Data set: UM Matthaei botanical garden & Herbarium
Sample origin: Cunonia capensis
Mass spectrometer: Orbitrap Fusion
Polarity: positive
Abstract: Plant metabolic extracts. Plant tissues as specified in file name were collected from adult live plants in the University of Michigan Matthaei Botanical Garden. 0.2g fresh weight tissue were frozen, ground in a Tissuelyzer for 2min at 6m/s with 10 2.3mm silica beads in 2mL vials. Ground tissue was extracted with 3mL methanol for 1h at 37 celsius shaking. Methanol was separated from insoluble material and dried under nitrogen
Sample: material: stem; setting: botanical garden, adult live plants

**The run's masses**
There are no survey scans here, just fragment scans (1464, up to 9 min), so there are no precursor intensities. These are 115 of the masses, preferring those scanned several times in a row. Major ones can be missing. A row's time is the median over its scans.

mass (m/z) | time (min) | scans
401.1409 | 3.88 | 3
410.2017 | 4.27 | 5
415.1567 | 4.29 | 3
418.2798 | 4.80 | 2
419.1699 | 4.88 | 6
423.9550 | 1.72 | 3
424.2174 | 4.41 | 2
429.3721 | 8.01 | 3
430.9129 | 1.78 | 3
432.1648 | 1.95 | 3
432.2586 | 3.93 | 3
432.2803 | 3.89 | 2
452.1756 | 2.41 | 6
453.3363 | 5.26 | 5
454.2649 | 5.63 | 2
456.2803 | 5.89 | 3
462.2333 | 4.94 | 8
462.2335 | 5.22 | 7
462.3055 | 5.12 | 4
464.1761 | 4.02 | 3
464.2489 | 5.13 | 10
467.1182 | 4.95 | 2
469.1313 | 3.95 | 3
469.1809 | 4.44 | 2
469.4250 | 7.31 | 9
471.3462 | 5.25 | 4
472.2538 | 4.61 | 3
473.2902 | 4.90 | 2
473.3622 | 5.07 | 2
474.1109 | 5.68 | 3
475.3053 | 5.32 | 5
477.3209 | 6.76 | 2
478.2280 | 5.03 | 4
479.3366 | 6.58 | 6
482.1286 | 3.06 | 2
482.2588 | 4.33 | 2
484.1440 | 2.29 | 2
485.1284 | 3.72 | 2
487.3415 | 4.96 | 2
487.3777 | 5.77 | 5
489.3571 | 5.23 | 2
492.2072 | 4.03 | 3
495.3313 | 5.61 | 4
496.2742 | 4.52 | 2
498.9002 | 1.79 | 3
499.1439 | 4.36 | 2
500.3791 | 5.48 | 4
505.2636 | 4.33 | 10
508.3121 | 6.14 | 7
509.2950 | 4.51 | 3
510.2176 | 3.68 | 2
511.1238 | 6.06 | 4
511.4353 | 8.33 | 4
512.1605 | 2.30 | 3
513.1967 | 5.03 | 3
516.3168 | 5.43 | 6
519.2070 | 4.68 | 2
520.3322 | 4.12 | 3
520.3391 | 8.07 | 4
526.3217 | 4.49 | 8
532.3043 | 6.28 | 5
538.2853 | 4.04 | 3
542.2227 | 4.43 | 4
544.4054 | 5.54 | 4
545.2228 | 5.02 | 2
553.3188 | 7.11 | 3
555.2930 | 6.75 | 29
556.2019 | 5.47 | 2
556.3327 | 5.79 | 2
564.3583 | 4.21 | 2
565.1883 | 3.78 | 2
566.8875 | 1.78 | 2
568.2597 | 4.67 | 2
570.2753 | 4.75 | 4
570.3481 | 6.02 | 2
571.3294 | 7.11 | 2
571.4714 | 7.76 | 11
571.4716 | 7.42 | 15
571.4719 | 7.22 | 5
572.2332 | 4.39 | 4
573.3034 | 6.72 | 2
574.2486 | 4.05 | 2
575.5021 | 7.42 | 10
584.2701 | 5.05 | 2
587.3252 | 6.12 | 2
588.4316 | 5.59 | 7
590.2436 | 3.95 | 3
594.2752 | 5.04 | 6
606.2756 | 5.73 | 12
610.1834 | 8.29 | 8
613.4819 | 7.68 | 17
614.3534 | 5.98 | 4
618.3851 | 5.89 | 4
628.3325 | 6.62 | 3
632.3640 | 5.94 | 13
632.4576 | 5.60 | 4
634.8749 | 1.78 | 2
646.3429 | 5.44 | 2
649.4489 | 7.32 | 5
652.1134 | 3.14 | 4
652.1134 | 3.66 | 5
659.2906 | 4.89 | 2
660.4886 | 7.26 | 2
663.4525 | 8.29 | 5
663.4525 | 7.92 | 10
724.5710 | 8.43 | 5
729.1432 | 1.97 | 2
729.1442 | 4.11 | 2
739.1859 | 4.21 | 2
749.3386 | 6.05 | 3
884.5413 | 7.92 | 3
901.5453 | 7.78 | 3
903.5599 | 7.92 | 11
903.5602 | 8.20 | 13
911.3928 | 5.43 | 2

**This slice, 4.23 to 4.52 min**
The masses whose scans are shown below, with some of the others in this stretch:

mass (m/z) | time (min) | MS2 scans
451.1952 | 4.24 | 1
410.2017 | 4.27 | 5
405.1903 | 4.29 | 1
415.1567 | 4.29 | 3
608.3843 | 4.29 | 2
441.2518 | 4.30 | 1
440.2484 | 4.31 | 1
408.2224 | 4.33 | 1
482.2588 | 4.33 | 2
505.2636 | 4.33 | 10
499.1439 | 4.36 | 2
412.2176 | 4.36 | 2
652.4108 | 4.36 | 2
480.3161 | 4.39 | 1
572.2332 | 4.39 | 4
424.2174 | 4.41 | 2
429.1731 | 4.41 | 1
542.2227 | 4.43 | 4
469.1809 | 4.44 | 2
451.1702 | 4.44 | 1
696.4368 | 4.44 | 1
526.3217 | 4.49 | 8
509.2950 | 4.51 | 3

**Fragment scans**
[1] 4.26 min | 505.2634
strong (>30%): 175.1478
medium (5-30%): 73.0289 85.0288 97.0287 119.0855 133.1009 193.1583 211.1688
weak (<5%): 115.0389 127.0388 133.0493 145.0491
Ion formula C24H41O11+; adduct and structure open.
Peaks:
  73.0289 C3H5O2+
  85.0288 C4H5O2+
  97.0287 C5H5O2+
  119.0855 C9H11+
  133.0493 C5H9O4+
  133.1009 C10H13+
  145.0491 C6H9O4+
  175.1478 C13H19+
  193.1583 C13H21O+
  211.1688 C13H23O2+

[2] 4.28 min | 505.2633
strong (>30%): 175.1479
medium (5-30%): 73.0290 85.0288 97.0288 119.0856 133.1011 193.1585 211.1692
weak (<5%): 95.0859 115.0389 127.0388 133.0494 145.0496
Ion formula C24H41O11+; adduct and structure open.
Peaks:
  73.0290 C3H5O2+
  85.0288 C4H5O2+
  97.0288 C5H5O2+
  119.0856 C9H11+
  133.0494 C5H9O4+
  133.1011 C10H13+
  175.1479 C13H19+
  193.1585 C13H21O+
  211.1692 C13H23O2+

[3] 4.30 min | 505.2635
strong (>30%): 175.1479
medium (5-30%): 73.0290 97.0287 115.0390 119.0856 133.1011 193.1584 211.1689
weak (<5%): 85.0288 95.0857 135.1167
Ion formula C24H41O11+; adduct and structure open.
Peaks:
  73.0290 C3H5O2+
  85.0288 C4H5O2+
  97.0287 C5H5O2+
  115.0390 C5H7O3+
  119.0856 C9H11+
  133.1011 C10H13+
  135.1167 C10H15+
  175.1479 C13H19+
  193.1584 C13H21O+
  211.1689 C13H23O2+

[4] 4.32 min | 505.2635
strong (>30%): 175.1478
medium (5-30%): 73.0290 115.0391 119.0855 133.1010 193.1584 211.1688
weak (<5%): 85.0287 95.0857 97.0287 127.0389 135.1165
Ion formula C24H41O11+; adduct and structure open.
Peaks:
  73.0290 C3H5O2+
  97.0287 C5H5O2+
  115.0391 C5H7O3+
  119.0855 C9H11+
  133.1010 C10H13+
  175.1478 C13H19+
  193.1584 C13H21O+
  211.1688 C13H23O2+

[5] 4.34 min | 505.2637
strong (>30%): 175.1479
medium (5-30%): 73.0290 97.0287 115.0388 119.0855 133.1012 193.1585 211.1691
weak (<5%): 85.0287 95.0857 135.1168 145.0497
Ion formula C24H41O11+; adduct and structure open.
Peaks:
  73.0290 C3H5O2+
  85.0287 C4H5O2+
  97.0287 C5H5O2+
  115.0388 C5H7O3+
  119.0855 C9H11+
  133.1012 C10H13+
  175.1479 C13H19+
  193.1585 C13H21O+
  211.1691 C13H23O2+

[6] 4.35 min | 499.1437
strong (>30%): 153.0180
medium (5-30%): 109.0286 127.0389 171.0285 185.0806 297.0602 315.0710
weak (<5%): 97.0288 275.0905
C22H27O13+; most likely C22H26O13 as [M+H]+. No structure assigned. Class: Organooxygen compounds.
Peaks:
  97.0288 C5H5O2+
  109.0286 C6H5O2+
  127.0389 C6H7O3+
  153.0180 C7H5O4+
  171.0285 C7H7O5+
  185.0806 C9H13O4+
  275.0905 C15H15O5+
  297.0602 C13H13O8+
  315.0710 C13H15O9+ (C9H12O4 lost)
Structure candidates for C22H26O13 [M+H]+, most likely first:
  0.44 COc1cc(OC2OC(COC(=O)c3cc(O)c(O)c(O)c3)C(O)C(O)C2O)cc(OC)c1OC
  0.03 COc1cc(OC)c(OC2OC(COC(=O)c3cc(O)c(O)c(O)c3)C(O)C(O)C2O)c(OC)c1
  0.53 other

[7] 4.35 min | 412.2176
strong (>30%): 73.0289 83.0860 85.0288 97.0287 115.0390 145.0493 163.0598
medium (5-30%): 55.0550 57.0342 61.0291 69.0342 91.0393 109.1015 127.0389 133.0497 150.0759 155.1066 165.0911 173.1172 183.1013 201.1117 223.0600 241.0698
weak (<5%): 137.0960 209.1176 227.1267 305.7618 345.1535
Likely 3-Hexenylvicianoside, CCC=CCCOC1OC(COC2OCC(O)C(O)C2O)C(O)C(O)C1O or a close isomer (C17H30O10, [M+NH4]+). Class: Fatty Acyls.
Peaks:
  55.0550 C4H7+
  57.0342 C3H5O+
  61.0291 C2H5O2+
  69.0342 C4H5O+
  73.0289 C3H5O2+
  83.0860 C6H11+
  85.0288 C4H5O2+
  91.0393 C3H7O3+
  97.0287 C5H5O2+
  109.1015 C8H13+
  115.0390 C5H7O3+
  127.0389 C6H7O3+
  133.0497 C5H9O4+
  145.0493 C6H9O4+
  150.0759 C5H12NO4+
  155.1066 C9H15O2+
  163.0598 C6H11O5+
  165.0911 C10H13O2+
  173.1172 C9H17O3+
  183.1013 C10H15O3+
  201.1117 C10H17O4+
  223.0600 C11H11O5+
  345.1535 C16H25O8+
Structure candidates for C17H30O10 [M+NH4]+, most likely first:
  0.38 3-Hexenylvicianoside, CCC=CCCOC1OC(COC2OCC(O)C(O)C2O)C(O)C(O)C1O
  0.09 CCC=CCCOC1OC(COC2OC(CO)C(O)C2O)C(O)C(O)C1O
  0.04 CCC=CCCOC1OC(COC2OCC(O)(CO)C2O)C(O)C(O)C1O
  0.49 other

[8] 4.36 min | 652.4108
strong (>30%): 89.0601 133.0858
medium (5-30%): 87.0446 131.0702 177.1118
[M+NH4]+ of C28H58O15. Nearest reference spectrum HO-PEG14-OH, C(CO)OCCOCCOCCOCCOCCOCCOCCOCCOCCOCCOCCOCCOCCO; the fit is partial, so an isomer is as likely.
Peaks:
  87.0446 C4H7O2+
  89.0601 C4H9O2+
  131.0702 C6H11O3+
  133.0858 C6H13O3+
  177.1118 C8H17O4+

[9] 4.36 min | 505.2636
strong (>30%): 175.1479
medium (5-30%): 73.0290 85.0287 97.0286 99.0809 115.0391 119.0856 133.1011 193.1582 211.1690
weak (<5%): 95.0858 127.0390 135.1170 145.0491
Ion formula C24H41O11+; adduct and structure open.
Peaks:
  73.0290 C3H5O2+
  85.0287 C4H5O2+
  97.0286 C5H5O2+
  99.0809 C6H11O+
  115.0391 C5H7O3+
  119.0856 C9H11+
  127.0390 C6H7O3+
  133.1011 C10H13+
  175.1479 C13H19+
  193.1582 C13H21O+
  211.1690 C13H23O2+

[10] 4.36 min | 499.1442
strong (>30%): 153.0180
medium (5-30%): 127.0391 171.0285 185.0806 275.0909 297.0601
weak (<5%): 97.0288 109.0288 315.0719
Ion formula C22H27O13+; adduct and structure open. Class: Organooxygen compounds.
Peaks:
  97.0288 C5H5O2+
  127.0391 C6H7O3+
  153.0180 C7H5O4+
  171.0285 C7H7O5+
  185.0806 C9H13O4+
  275.0909 C15H15O5+
  297.0601 C13H13O8+
  315.0719 C13H15O9+ (C9H12O4 lost)

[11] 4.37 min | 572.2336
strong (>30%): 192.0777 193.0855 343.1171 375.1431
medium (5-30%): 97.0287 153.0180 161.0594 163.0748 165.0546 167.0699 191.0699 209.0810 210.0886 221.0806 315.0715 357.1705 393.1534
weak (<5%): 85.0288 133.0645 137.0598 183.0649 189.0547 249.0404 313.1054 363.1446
C26H38NO13+; most likely C26H34O13 as [M+NH4]+. No structure assigned.
Peaks:
  85.0288 C4H5O2+
  97.0287 C5H5O2+
  153.0180 C7H5O4+
  161.0594 C10H9O2+
  163.0748 C10H11O2+
  165.0546 C9H9O3+
  167.0699 C9H11O3+
  191.0699 C11H11O3+
  192.0777 C11H12O3+•
  193.0855 C11H13O3+
  209.0810 C11H13O4+
  221.0806 C12H13O4+
  315.0715 C13H15O9+
  357.1705 C21H25O5+
  375.1431 C20H23O7+ (C6H15NO6 lost)
  393.1534 C20H25O8+ (C6H13NO5 lost)

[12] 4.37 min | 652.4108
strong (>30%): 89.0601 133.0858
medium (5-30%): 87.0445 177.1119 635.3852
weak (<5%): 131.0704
Formula C28H58O15, ion [M+NH4]+. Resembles HO-PEG14-OH (OCCOCCOCCOCCOCCOCCOCCOCCOCCOCCOCCOCCOCCOCCO) but not peak for peak; possibly an isomer.
Peaks:
  87.0445 C4H7O2+
  89.0601 C4H9O2+
  131.0704 C6H11O3+
  133.0858 C6H13O3+
  177.1119 C8H17O4+
  635.3852 C28H59O15+ (NH3 lost)

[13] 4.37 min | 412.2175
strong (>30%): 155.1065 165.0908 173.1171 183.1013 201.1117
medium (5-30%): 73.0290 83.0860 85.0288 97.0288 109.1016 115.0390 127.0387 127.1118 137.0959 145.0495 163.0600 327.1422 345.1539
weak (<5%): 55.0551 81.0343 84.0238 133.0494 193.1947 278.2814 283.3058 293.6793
C17H34NO10+; most likely C17H30O10 as [M+NH4]+. No structure assigned. Class: Fatty Acyls. This scan alone may not settle the call.
Peaks:
  55.0551 C4H7+
  73.0290 C3H5O2+
  81.0343 C5H5O+
  83.0860 C6H11+
  85.0288 C4H5O2+
  97.0288 C5H5O2+
  109.1016 C8H13+
  115.0390 C5H7O3+
  127.0387 C6H7O3+
  127.1118 C8H15O+
  133.0494 C5H9O4+
  137.0959 C9H13O+
  145.0495 C6H9O4+
  155.1065 C9H15O2+
  163.0600 C6H11O5+
  165.0908 C10H13O2+
  173.1171 C9H17O3+
  183.1013 C10H15O3+
  201.1117 C10H17O4+
  345.1539 C16H25O8+

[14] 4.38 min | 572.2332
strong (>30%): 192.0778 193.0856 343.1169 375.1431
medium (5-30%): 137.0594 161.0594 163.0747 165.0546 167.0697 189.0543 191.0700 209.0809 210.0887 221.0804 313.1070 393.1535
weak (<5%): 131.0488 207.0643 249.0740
C26H38NO13+; most likely C26H34O13 as [M+NH4]+. No structure assigned.
Peaks:
  137.0594 C8H9O2+
  161.0594 C10H9O2+
  163.0747 C10H11O2+
  165.0546 C9H9O3+
  167.0697 C9H11O3+
  189.0543 C11H9O3+
  191.0700 C11H11O3+
  192.0778 C11H12O3+•
  193.0856 C11H13O3+
  209.0809 C11H13O4+
  221.0804 C12H13O4+
  313.1070 C18H17O5+
  375.1431 C20H23O7+ (C6H15NO6 lost)
  393.1535 C20H25O8+ (C6H13NO5 lost)

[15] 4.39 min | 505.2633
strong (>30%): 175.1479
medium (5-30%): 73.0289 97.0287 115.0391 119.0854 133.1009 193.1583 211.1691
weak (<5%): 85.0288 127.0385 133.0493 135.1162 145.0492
Ion formula C24H41O11+; adduct and structure open.
Peaks:
  73.0289 C3H5O2+
  85.0288 C4H5O2+
  97.0287 C5H5O2+
  115.0391 C5H7O3+
  119.0854 C9H11+
  133.1009 C10H13+
  175.1479 C13H19+
  193.1583 C13H21O+
  211.1691 C13H23O2+

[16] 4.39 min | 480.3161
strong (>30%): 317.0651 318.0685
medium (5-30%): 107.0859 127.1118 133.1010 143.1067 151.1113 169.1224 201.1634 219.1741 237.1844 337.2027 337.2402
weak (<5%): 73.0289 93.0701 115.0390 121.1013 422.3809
Ion formula C23H46NO9+; adduct and structure open. This scan alone may not settle the call. Some main peaks are unassigned, so the spectrum may be mixed.

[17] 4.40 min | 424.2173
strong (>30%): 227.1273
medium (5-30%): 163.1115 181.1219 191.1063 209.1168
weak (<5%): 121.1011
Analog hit: a known compound | CC1=C(COC2OC(CO)C(O)C(O)C2O)C(C(CO)C(=O)O)CC1 | [M+NH4]+ | delta +44.0262 | +C2H4O. (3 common, 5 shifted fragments) So [M+NH4]+ of C18H30O10. The formula is firmer than the structure.
Peaks:
  121.1011 C9H13+
  163.1115 C11H15O+
  181.1219 C11H17O2+
  191.1063 C12H15O2+
  209.1168 C12H17O3+
  227.1273 C12H19O4+ (C6H15NO6 lost)

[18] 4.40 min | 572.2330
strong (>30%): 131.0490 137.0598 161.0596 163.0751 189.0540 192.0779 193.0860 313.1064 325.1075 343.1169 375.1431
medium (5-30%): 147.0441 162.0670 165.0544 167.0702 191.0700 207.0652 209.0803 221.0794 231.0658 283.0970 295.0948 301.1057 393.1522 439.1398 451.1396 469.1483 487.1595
C26H38NO13+; most likely C26H34O13 as [M+NH4]+. No structure assigned.
Peaks:
  131.0490 C9H7O+
  137.0598 C8H9O2+
  147.0441 C9H7O2+
  161.0596 C10H9O2+
  162.0670 C10H10O2+•
  163.0751 C10H11O2+
  165.0544 C9H9O3+
  167.0702 C9H11O3+
  189.0540 C11H9O3+
  191.0700 C11H11O3+
  192.0779 C11H12O3+•
  193.0860 C11H13O3+
  207.0652 C11H11O4+
  209.0803 C11H13O4+
  231.0658 C13H11O4+
  283.0970 C17H15O4+
  313.1064 C18H17O5+
  375.1431 C20H23O7+ (C6H15NO6 lost)
  439.1398 C24H23O8+
  469.1483 C25H25O9+
  487.1595 C25H27O10+

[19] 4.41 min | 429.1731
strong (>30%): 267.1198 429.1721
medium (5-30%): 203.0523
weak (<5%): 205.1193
Appears at about the same time as scan 17, and together they fit one molecule, C18H30O10, as [M+NH4]+ there and [M+Na]+ here. That would make the ion C18H30NaO10+.
Peaks:
  203.0523 C6H12NaO6+
  205.1193 C11H18NaO2+
  267.1198 C12H20NaO5+ (C6H10O5 lost)
  429.1721 C18H30NaO10+ precursor
Structure candidates for C18H30O10 [M+Na]+, most likely first:
  0.13 CC(CC=CCC(C)C(CC(=O)O)OC1OC(CO)C(O)C(O)C1O)C(=O)O
  0.87 other

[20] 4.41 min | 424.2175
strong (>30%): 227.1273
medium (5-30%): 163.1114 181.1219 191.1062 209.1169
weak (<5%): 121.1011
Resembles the [M+NH4]+ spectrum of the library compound (CC1=C(COC2OC(CO)C(O)C(O)C2O)C(C(CO)C(=O)O)CC1, m/z 380.1915); the precursor differs by +C2H4O. 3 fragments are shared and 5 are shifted. Formula C18H30O10, [M+NH4]+. The scaffold is a hypothesis.
Peaks:
  121.1011 C9H13+
  163.1114 C11H15O+
  181.1219 C11H17O2+
  191.1062 C12H15O2+
  209.1169 C12H17O3+
  227.1273 C12H19O4+ (C6H15NO6 lost)

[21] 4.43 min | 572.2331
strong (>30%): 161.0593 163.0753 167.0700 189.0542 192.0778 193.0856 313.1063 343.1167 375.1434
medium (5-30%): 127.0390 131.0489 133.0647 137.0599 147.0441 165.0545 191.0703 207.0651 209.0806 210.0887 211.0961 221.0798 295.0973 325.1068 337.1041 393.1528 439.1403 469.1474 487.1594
C26H38NO13+; most likely C26H34O13 as [M+NH4]+. No structure assigned.
Peaks:
  127.0390 C6H7O3+
  131.0489 C9H7O+
  133.0647 C9H9O+
  137.0599 C8H9O2+
  147.0441 C9H7O2+
  161.0593 C10H9O2+
  163.0753 C10H11O2+
  165.0545 C9H9O3+
  167.0700 C9H11O3+
  189.0542 C11H9O3+
  191.0703 C11H11O3+
  192.0778 C11H12O3+•
  193.0856 C11H13O3+
  207.0651 C11H11O4+
  209.0806 C11H13O4+
  211.0961 C11H15O4+
  295.0973 C18H15O4+
  313.1063 C18H17O5+
  375.1434 C20H23O7+ (C6H15NO6 lost)
  487.1594 C25H27O10+

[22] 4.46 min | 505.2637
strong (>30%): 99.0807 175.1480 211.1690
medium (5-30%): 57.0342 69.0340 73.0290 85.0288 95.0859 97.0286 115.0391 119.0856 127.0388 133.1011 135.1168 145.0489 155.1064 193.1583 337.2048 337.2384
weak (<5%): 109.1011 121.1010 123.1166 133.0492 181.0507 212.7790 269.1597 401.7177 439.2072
Ion formula C24H41O11+; adduct and structure open.
Peaks:
  57.0342 C3H5O+
  69.0340 C4H5O+
  73.0290 C3H5O2+
  85.0288 C4H5O2+
  95.0859 C7H11+
  97.0286 C5H5O2+
  99.0807 C6H11O+
  109.1011 C8H13+
  115.0391 C5H7O3+
  119.0856 C9H11+
  127.0388 C6H7O3+
  133.0492 C5H9O4+
  133.1011 C10H13+
  135.1168 C10H15+
  145.0489 C6H9O4+
  155.1064 C9H15O2+
  175.1480 C13H19+
  193.1583 C13H21O+
  211.1690 C13H23O2+

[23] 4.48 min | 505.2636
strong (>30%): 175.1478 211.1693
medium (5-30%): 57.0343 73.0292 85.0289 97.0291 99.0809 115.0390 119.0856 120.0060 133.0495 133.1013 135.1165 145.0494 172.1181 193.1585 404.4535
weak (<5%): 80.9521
Ion formula C24H41O11+; adduct and structure open.
Peaks:
  57.0343 C3H5O+
  73.0292 C3H5O2+
  85.0289 C4H5O2+
  97.0291 C5H5O2+
  99.0809 C6H11O+
  115.0390 C5H7O3+
  119.0856 C9H11+
  133.0495 C5H9O4+
  133.1013 C10H13+
  135.1165 C10H15+
  145.0494 C6H9O4+
  175.1478 C13H19+
  193.1585 C13H21O+
  211.1693 C13H23O2+

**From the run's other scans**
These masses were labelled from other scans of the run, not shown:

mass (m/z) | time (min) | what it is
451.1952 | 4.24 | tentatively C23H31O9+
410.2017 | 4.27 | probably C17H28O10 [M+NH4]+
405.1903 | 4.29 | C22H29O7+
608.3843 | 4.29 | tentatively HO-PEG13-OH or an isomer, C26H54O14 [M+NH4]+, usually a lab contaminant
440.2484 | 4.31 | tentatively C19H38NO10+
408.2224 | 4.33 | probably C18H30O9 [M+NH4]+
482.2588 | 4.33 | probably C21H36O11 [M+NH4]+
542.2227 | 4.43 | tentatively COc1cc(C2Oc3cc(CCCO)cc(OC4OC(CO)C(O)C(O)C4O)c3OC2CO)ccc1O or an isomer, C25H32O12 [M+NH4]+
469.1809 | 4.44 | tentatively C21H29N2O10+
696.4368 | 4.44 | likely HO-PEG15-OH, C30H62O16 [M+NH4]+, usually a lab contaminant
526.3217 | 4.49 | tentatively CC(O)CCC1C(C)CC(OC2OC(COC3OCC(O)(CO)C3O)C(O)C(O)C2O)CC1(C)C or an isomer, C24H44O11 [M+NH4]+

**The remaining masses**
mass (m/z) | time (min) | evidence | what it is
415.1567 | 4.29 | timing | probably [M+Na]+ of the molecule that gives 410.2017 (C17H28O10)
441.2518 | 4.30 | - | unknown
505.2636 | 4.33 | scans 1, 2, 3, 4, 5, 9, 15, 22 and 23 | C24H41O11+
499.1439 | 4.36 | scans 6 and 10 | probably C22H26O13 [M+H]+
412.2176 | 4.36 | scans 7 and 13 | likely 3-Hexenylvicianoside or an isomer, C17H30O10 [M+NH4]+
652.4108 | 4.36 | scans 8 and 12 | tentatively HO-PEG14-OH or an isomer, C28H58O15 [M+NH4]+, usually a lab contaminant
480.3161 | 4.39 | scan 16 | probably C23H46NO9+ (the spectrum may be mixed)
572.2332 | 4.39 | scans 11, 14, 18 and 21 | probably C26H34O13 [M+NH4]+
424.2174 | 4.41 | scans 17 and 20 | probably C18H30O10 [M+NH4]+
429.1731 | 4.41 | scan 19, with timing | probably [M+Na]+ of the molecule that gives 424.2174 (C18H30O10)
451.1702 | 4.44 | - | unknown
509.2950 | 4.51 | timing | probably [M+H]+ of the molecule that gives 526.3217 (C24H44O11)

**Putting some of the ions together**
- At 4.27 min, 2 masses probably come from one molecule, C17H28O10: 410.2017 [M+NH4]+ and 415.1567 [M+Na]+.
- At 4.41 min, 2 masses probably come from one molecule, C18H30O10: 424.2174 [M+NH4]+ and 429.1731 [M+Na]+.
- At 4.49 min, 2 masses probably come from one molecule, tentatively CC(O)CCC1C(C)CC(OC2OC(COC3OCC(O)(CO)C3O)C(O)C(O)C2O)CC1(C)C or an isomer (C24H44O11): 526.3217 [M+NH4]+ and 509.2950 [M+H]+.